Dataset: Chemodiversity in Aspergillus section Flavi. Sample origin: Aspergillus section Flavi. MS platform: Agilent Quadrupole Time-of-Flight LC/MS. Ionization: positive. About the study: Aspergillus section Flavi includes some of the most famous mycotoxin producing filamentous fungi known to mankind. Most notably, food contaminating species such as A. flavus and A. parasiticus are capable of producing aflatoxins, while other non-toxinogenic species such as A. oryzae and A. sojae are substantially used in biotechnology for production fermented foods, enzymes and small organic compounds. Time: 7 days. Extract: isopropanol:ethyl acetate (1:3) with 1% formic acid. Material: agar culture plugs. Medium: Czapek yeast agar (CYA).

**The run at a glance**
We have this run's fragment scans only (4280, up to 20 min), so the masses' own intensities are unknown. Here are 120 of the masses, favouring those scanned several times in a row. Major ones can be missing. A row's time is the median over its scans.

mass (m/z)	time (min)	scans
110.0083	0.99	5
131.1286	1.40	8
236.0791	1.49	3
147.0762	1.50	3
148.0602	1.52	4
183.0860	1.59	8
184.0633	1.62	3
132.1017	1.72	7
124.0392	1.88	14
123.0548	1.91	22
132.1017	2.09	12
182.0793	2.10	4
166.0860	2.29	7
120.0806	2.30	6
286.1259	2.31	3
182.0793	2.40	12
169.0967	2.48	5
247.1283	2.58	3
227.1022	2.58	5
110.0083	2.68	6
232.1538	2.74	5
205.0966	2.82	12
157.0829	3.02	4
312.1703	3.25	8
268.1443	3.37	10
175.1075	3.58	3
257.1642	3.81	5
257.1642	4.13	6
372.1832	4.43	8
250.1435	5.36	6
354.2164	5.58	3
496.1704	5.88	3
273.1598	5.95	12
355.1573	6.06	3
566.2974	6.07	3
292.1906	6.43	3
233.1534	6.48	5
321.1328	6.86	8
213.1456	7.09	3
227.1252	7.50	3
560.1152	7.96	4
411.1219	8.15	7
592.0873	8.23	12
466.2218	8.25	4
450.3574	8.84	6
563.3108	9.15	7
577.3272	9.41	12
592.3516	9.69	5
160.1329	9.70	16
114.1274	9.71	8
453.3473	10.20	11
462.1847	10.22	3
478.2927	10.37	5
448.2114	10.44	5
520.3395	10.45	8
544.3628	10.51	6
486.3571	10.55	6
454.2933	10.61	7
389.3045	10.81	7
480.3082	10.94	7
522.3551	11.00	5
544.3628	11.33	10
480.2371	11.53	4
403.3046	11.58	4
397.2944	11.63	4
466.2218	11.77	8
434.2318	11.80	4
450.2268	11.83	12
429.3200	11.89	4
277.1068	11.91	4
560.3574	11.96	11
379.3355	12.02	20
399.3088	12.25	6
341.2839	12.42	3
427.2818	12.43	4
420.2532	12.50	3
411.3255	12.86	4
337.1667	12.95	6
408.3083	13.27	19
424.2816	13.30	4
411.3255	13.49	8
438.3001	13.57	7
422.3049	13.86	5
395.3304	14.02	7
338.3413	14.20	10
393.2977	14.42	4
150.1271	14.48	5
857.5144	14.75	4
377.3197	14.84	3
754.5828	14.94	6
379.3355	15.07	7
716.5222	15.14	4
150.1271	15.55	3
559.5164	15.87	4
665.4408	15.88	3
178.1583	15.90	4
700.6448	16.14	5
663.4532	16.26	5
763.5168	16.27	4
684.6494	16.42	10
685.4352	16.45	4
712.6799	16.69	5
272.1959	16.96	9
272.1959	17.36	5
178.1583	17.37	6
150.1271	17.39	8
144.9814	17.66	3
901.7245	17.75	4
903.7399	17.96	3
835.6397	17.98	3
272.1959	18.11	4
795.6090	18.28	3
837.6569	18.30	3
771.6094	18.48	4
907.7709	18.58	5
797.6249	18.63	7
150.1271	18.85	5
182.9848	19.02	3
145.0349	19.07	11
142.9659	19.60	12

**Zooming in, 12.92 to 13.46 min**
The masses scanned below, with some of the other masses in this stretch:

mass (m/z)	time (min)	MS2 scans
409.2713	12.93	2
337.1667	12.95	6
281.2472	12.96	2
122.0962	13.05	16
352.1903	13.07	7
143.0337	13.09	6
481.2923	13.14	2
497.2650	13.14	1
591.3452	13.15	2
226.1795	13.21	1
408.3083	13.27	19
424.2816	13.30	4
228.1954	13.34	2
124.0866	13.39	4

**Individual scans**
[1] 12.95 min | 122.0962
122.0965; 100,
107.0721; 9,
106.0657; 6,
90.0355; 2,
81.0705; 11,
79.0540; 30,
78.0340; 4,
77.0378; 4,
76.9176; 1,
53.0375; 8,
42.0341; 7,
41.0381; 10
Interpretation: Ion formula C8H12N+; adduct and structure open. (p = 1.00). Class: Pyridines and derivatives.
Assigned peaks: m/z 41.0381 C3H5+ (C5H7N lost); m/z 42.0341 C2H4N+ (C6H8 lost); m/z 53.0375 C4H5+ (C4H7N lost); m/z 77.0378 C6H5+ (C2H7N lost); m/z 78.0340 C5H4N+ (C3H8 lost); m/z 79.0540 C6H7+ (C2H5N lost); m/z 81.0705 C6H9+ (C2H3N lost); m/z 106.0657 C7H8N+ (CH4 lost); m/z 107.0721 C7H9N+•; m/z 122.0965 C8H12N+ precursor

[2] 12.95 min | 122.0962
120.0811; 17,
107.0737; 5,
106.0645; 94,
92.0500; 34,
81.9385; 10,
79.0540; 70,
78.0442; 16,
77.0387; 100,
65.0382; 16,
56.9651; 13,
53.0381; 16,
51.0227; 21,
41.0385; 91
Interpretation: C8H12N+; most likely C8H11N as [M+H]+. No structure assigned. (p = 0.97). Class: Pyridines and derivatives.
Structure candidates for C8H11N [M+H]+, most likely first: 2,4,6-Trimethylpyridine, Cc1cc(C)nc(C)c1: 28%; 2,3,6-trimethylpyridine, Cc1ccc(C)c(C)n1: 6%; 2,3,5-Trimethylpyridine, Cc1cnc(C)c(C)c1: 4%; none of these: 62%
Assigned peaks: m/z 41.0385 C3H5+ (C5H7N lost); m/z 51.0227 C4H3+ (C4H9N lost); m/z 53.0381 C4H5+ (C4H7N lost); m/z 65.0382 C5H5+ (C3H7N lost); m/z 77.0387 C6H5+ (C2H7N lost); m/z 79.0540 C6H7+ (C2H5N lost); m/z 92.0500 C6H6N+ (C2H6 lost); m/z 106.0645 C7H8N+ (CH4 lost)

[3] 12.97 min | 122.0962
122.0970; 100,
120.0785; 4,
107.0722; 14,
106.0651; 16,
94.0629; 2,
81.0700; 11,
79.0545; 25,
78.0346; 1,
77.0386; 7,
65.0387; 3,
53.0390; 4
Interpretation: Ion formula C8H12N+; adduct and structure open. (p = 1.00). Class: Pyridines and derivatives.
Assigned peaks: m/z 53.0390 C4H5+ (C4H7N lost); m/z 65.0387 C5H5+ (C3H7N lost); m/z 77.0386 C6H5+ (C2H7N lost); m/z 78.0346 C5H4N+ (C3H8 lost); m/z 79.0545 C6H7+ (C2H5N lost); m/z 81.0700 C6H9+ (C2H3N lost); m/z 106.0651 C7H8N+ (CH4 lost); m/z 107.0722 C7H9N+•; m/z 122.0970 C8H12N+ precursor

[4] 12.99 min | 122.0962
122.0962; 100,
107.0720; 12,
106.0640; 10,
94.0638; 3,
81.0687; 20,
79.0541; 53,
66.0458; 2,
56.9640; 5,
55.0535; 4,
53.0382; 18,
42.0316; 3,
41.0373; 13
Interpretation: Ion formula C8H12N+; adduct and structure open. (p = 0.98). Class: Pyridines and derivatives. This scan alone may not settle the call.
Assigned peaks: m/z 53.0382 C4H5+ (C4H7N lost); m/z 55.0535 C4H7+ (C4H5N lost); m/z 79.0541 C6H7+ (C2H5N lost); m/z 106.0640 C7H8N+ (CH4 lost); m/z 107.0720 C7H9N+•; m/z 122.0962 C8H12N+ precursor

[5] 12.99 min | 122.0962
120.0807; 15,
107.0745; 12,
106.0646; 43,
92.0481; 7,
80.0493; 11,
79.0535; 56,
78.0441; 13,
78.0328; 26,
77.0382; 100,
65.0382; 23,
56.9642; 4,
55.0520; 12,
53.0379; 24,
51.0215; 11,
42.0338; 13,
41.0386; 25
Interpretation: C8H12N+; most likely C8H11N as [M+H]+. No structure assigned. (p = 0.99). Class: Pyridines and derivatives.
Structure candidates for C8H11N [M+H]+, most likely first: 2,4,6-Trimethylpyridine, Cc1cc(C)nc(C)c1: 28%; 2,3,6-trimethylpyridine, Cc1ccc(C)c(C)n1: 6%; 2,3,5-Trimethylpyridine, Cc1cnc(C)c(C)c1: 4%; none of these: 62%
Assigned peaks: m/z 41.0386 C3H5+ (C5H7N lost); m/z 42.0338 C2H4N+ (C6H8 lost); m/z 53.0379 C4H5+ (C4H7N lost); m/z 65.0382 C5H5+ (C3H7N lost); m/z 77.0382 C6H5+ (C2H7N lost); m/z 78.0328 C5H4N+ (C3H8 lost); m/z 79.0535 C6H7+ (C2H5N lost); m/z 80.0493 C5H6N+ (C3H6 lost); m/z 106.0646 C7H8N+ (CH4 lost)

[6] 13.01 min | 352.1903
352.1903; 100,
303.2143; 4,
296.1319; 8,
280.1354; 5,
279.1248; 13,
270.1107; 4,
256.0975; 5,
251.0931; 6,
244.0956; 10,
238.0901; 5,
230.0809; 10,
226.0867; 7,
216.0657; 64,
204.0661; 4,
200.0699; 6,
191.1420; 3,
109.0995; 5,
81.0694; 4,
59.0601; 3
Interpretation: Ion formula C22H26NO3+; adduct and structure open. (p = 0.99).
Assigned peaks: m/z 81.0694 C6H9+; m/z 191.1420 C13H19O+; m/z 200.0699 C12H10NO2+; m/z 204.0661 C11H10NO3+; m/z 216.0657 C12H10NO3+; m/z 226.0867 C14H12NO2+; m/z 230.0809 C13H12NO3+; m/z 244.0956 C14H14NO3+; m/z 256.0975 C15H14NO3+ (C7H12 lost); m/z 270.1107 C16H16NO3+ (C6H10 lost); m/z 279.1248 C18H17NO2+•; m/z 352.1903 C22H26NO3+ precursor

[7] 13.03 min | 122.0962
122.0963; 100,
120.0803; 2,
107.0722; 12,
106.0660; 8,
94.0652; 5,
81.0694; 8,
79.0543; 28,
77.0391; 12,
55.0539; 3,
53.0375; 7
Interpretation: C8H12N+; most likely C8H11N as [M+H]+. No structure assigned. (p = 0.98). Class: Pyridines and derivatives.
Structure candidates for C8H11N [M+H]+, most likely first: 2,4,6-Trimethylpyridine, Cc1cc(C)nc(C)c1: 48%; 2,3,6-trimethylpyridine, Cc1ccc(C)c(C)n1: 6%; none of these: 46%
Assigned peaks: m/z 55.0539 C4H7+ (C4H5N lost); m/z 77.0391 C6H5+ (C2H7N lost); m/z 79.0543 C6H7+ (C2H5N lost); m/z 81.0694 C6H9+ (C2H3N lost); m/z 94.0652 C6H8N+ (C2H4 lost); m/z 107.0722 C7H9N+•; m/z 122.0963 C8H12N+ precursor

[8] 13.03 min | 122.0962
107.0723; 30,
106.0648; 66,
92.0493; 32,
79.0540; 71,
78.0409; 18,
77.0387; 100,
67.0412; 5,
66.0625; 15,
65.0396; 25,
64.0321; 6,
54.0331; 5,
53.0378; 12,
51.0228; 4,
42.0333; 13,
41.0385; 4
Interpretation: C8H12N+; most likely C8H11N as [M+H]+. No structure assigned. (p = 0.97). Class: Pyridines and derivatives.
Structure candidates for C8H11N [M+H]+, most likely first: 2,4,6-Trimethylpyridine, Cc1cc(C)nc(C)c1: 28%; 2,3,6-trimethylpyridine, Cc1ccc(C)c(C)n1: 6%; 2,3,5-Trimethylpyridine, Cc1cnc(C)c(C)c1: 4%; none of these: 62%
Assigned peaks: m/z 41.0385 C3H5+ (C5H7N lost); m/z 42.0333 C2H4N+ (C6H8 lost); m/z 51.0228 C4H3+ (C4H9N lost); m/z 53.0378 C4H5+ (C4H7N lost); m/z 54.0331 C3H4N+ (C5H8 lost); m/z 77.0387 C6H5+ (C2H7N lost); m/z 79.0540 C6H7+ (C2H5N lost); m/z 92.0493 C6H6N+ (C2H6 lost); m/z 106.0648 C7H8N+ (CH4 lost); m/z 107.0723 C7H9N+•

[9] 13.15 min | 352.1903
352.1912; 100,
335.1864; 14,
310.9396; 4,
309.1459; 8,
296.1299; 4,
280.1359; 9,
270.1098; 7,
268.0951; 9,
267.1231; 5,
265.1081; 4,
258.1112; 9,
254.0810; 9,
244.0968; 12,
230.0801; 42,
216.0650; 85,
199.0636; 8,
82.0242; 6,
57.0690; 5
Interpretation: Ion formula C22H26NO3+; adduct and structure open. (p = 0.99).
Assigned peaks: m/z 57.0690 C4H9+; m/z 216.0650 C12H10NO3+; m/z 230.0801 C13H12NO3+; m/z 244.0968 C14H14NO3+; m/z 254.0810 C15H12NO3+ (C7H14 lost); m/z 258.1112 C15H16NO3+ (C7H10 lost); m/z 268.0951 C16H14NO3+ (C6H12 lost); m/z 335.1864 C22H25NO2+•; m/z 352.1912 C22H26NO3+ precursor

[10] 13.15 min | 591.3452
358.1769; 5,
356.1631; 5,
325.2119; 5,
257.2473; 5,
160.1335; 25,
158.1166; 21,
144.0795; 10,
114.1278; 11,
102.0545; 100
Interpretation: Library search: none. Candidate ion formulas, none certain: C32H51N2O6S+ 0.17. Small ions: 160.1335 C8H18NO2+, 114.1278 C7H16N+, 102.0545 C4H8NO2+.

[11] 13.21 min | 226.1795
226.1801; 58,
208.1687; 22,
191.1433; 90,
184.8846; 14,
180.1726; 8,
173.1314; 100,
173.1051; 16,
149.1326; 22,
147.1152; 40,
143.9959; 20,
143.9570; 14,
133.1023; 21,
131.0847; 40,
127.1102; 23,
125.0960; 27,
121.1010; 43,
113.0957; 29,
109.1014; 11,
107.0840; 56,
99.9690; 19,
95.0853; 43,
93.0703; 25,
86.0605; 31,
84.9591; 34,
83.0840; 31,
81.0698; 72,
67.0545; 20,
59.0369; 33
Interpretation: Ion formula C13H24NO2+; adduct and structure open. (p = 0.99).
Assigned peaks: m/z 67.0545 C5H7+; m/z 81.0698 C6H9+; m/z 86.0605 C4H8NO+; m/z 93.0703 C7H9+; m/z 95.0853 C7H11+; m/z 109.1014 C8H13+; m/z 113.0957 C7H13O+; m/z 121.1010 C9H13+; m/z 125.0960 C8H13O+; m/z 131.0847 C10H11+; m/z 149.1326 C11H17+ (C2H7NO2 lost); m/z 173.1314 C13H17+ (2 H2O + NH3 lost); m/z 191.1433 C13H19O+ (H2O + NH3 lost); m/z 208.1687 C13H22NO+ (H2O lost); m/z 226.1801 C13H24NO2+ precursor

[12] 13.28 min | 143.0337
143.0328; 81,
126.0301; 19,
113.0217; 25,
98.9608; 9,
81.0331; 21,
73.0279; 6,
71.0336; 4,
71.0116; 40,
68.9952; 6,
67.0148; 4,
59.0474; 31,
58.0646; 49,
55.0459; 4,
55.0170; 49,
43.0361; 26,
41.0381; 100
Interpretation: Ion formula C6H7O4+; adduct and structure open. (p = 0.91).
Assigned peaks: m/z 41.0381 C3H5+; m/z 55.0170 C3H3O+ (C3H4O3 lost); m/z 73.0279 C3H5O2+ (C3H2O2 lost); m/z 81.0331 C5H5O+ (CH2O3 lost); m/z 126.0301 C6H6O3+•; m/z 143.0328 C6H7O4+ precursor

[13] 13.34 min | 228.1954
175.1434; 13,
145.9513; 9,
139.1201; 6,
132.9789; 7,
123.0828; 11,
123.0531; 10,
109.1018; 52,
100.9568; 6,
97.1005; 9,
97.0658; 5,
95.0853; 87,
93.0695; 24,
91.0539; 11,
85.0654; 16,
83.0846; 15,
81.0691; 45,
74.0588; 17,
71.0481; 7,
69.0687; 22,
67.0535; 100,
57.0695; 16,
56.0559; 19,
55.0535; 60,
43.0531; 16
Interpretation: Ion formula C13H26NO2+; adduct and structure open. (p = 1.00).
Assigned peaks: m/z 55.0535 C4H7+; m/z 57.0695 C4H9+; m/z 67.0535 C5H7+; m/z 71.0481 C4H7O+; m/z 81.0691 C6H9+; m/z 83.0846 C6H11+; m/z 85.0654 C5H9O+; m/z 91.0539 C7H7+; m/z 93.0695 C7H9+; m/z 95.0853 C7H11+; m/z 97.1005 C7H13+; m/z 109.1018 C8H13+

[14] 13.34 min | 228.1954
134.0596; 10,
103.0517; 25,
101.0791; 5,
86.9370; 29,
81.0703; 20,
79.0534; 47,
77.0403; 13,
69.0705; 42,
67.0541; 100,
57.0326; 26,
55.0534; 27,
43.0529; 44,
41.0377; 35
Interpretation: Ion formula C13H26NO2+; adduct and structure open. (p = 0.99).
Assigned peaks: m/z 41.0377 C3H5+; m/z 55.0534 C4H7+; m/z 57.0326 C3H5O+; m/z 67.0541 C5H7+; m/z 69.0705 C5H9+; m/z 79.0534 C6H7+; m/z 81.0703 C6H9+

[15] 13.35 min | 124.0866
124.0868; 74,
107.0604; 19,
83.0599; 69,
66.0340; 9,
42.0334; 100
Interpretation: Ion formula C6H10N3+; adduct and structure open. (p = 1.00).
Assigned peaks: m/z 42.0334 C2H4N+ (C4H6N2 lost); m/z 66.0340 C4H4N+ (C2H6N2 lost); m/z 83.0599 C4H7N2+ (C2H3N lost); m/z 107.0604 C6H7N2+ (NH3 lost); m/z 124.0868 C6H10N3+ precursor

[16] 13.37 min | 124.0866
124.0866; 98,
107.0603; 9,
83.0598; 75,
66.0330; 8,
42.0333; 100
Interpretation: Ion formula C6H10N3+; adduct and structure open. (p = 1.00).
Assigned peaks: m/z 42.0333 C2H4N+ (C4H6N2 lost); m/z 66.0330 C4H4N+ (C2H6N2 lost); m/z 83.0598 C4H7N2+ (C2H3N lost); m/z 107.0603 C6H7N2+ (NH3 lost); m/z 124.0866 C6H10N3+ precursor

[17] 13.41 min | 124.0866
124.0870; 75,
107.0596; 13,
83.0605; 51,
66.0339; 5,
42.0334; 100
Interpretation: Ion formula C6H10N3+; adduct and structure open. (p = 1.00).
Assigned peaks: m/z 42.0334 C2H4N+ (C4H6N2 lost); m/z 66.0339 C4H4N+ (C2H6N2 lost); m/z 83.0605 C4H7N2+ (C2H3N lost); m/z 107.0596 C6H7N2+ (NH3 lost); m/z 124.0870 C6H10N3+ precursor

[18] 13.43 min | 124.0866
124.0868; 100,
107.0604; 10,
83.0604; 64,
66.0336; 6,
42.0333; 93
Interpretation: Ion formula C6H10N3+; adduct and structure open. (p = 0.98).
Assigned peaks: m/z 42.0333 C2H4N+ (C4H6N2 lost); m/z 66.0336 C4H4N+ (C2H6N2 lost); m/z 83.0604 C4H7N2+ (C2H3N lost); m/z 107.0604 C6H7N2+ (NH3 lost); m/z 124.0868 C6H10N3+ precursor

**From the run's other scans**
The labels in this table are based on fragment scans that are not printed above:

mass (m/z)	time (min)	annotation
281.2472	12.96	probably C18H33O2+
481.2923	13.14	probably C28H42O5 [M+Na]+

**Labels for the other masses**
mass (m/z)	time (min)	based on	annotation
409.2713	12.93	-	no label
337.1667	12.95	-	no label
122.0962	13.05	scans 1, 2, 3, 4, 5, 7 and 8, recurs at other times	probably C8H11N [M+H]+ (perhaps background, or a peak's tail)
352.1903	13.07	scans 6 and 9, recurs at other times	C22H26NO3+ (perhaps background, or a peak's tail)
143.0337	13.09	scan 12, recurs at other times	C6H7O4+ (perhaps background, or a peak's tail)
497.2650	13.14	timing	probably [M+K]+ of the molecule that gives 481.2923 (C28H42O5)
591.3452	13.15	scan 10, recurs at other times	no label (perhaps background, or a peak's tail)
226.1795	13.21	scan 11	C13H24NO2+
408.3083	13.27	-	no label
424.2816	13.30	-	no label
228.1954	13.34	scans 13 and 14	C13H26NO2+
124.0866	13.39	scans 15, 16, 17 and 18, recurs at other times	C6H10N3+ (perhaps background, or a peak's tail)

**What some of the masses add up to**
- At 13.14 min, 2 masses probably come from one molecule, C28H42O5: 481.2923 [M+Na]+ and 497.2650 [M+K]+.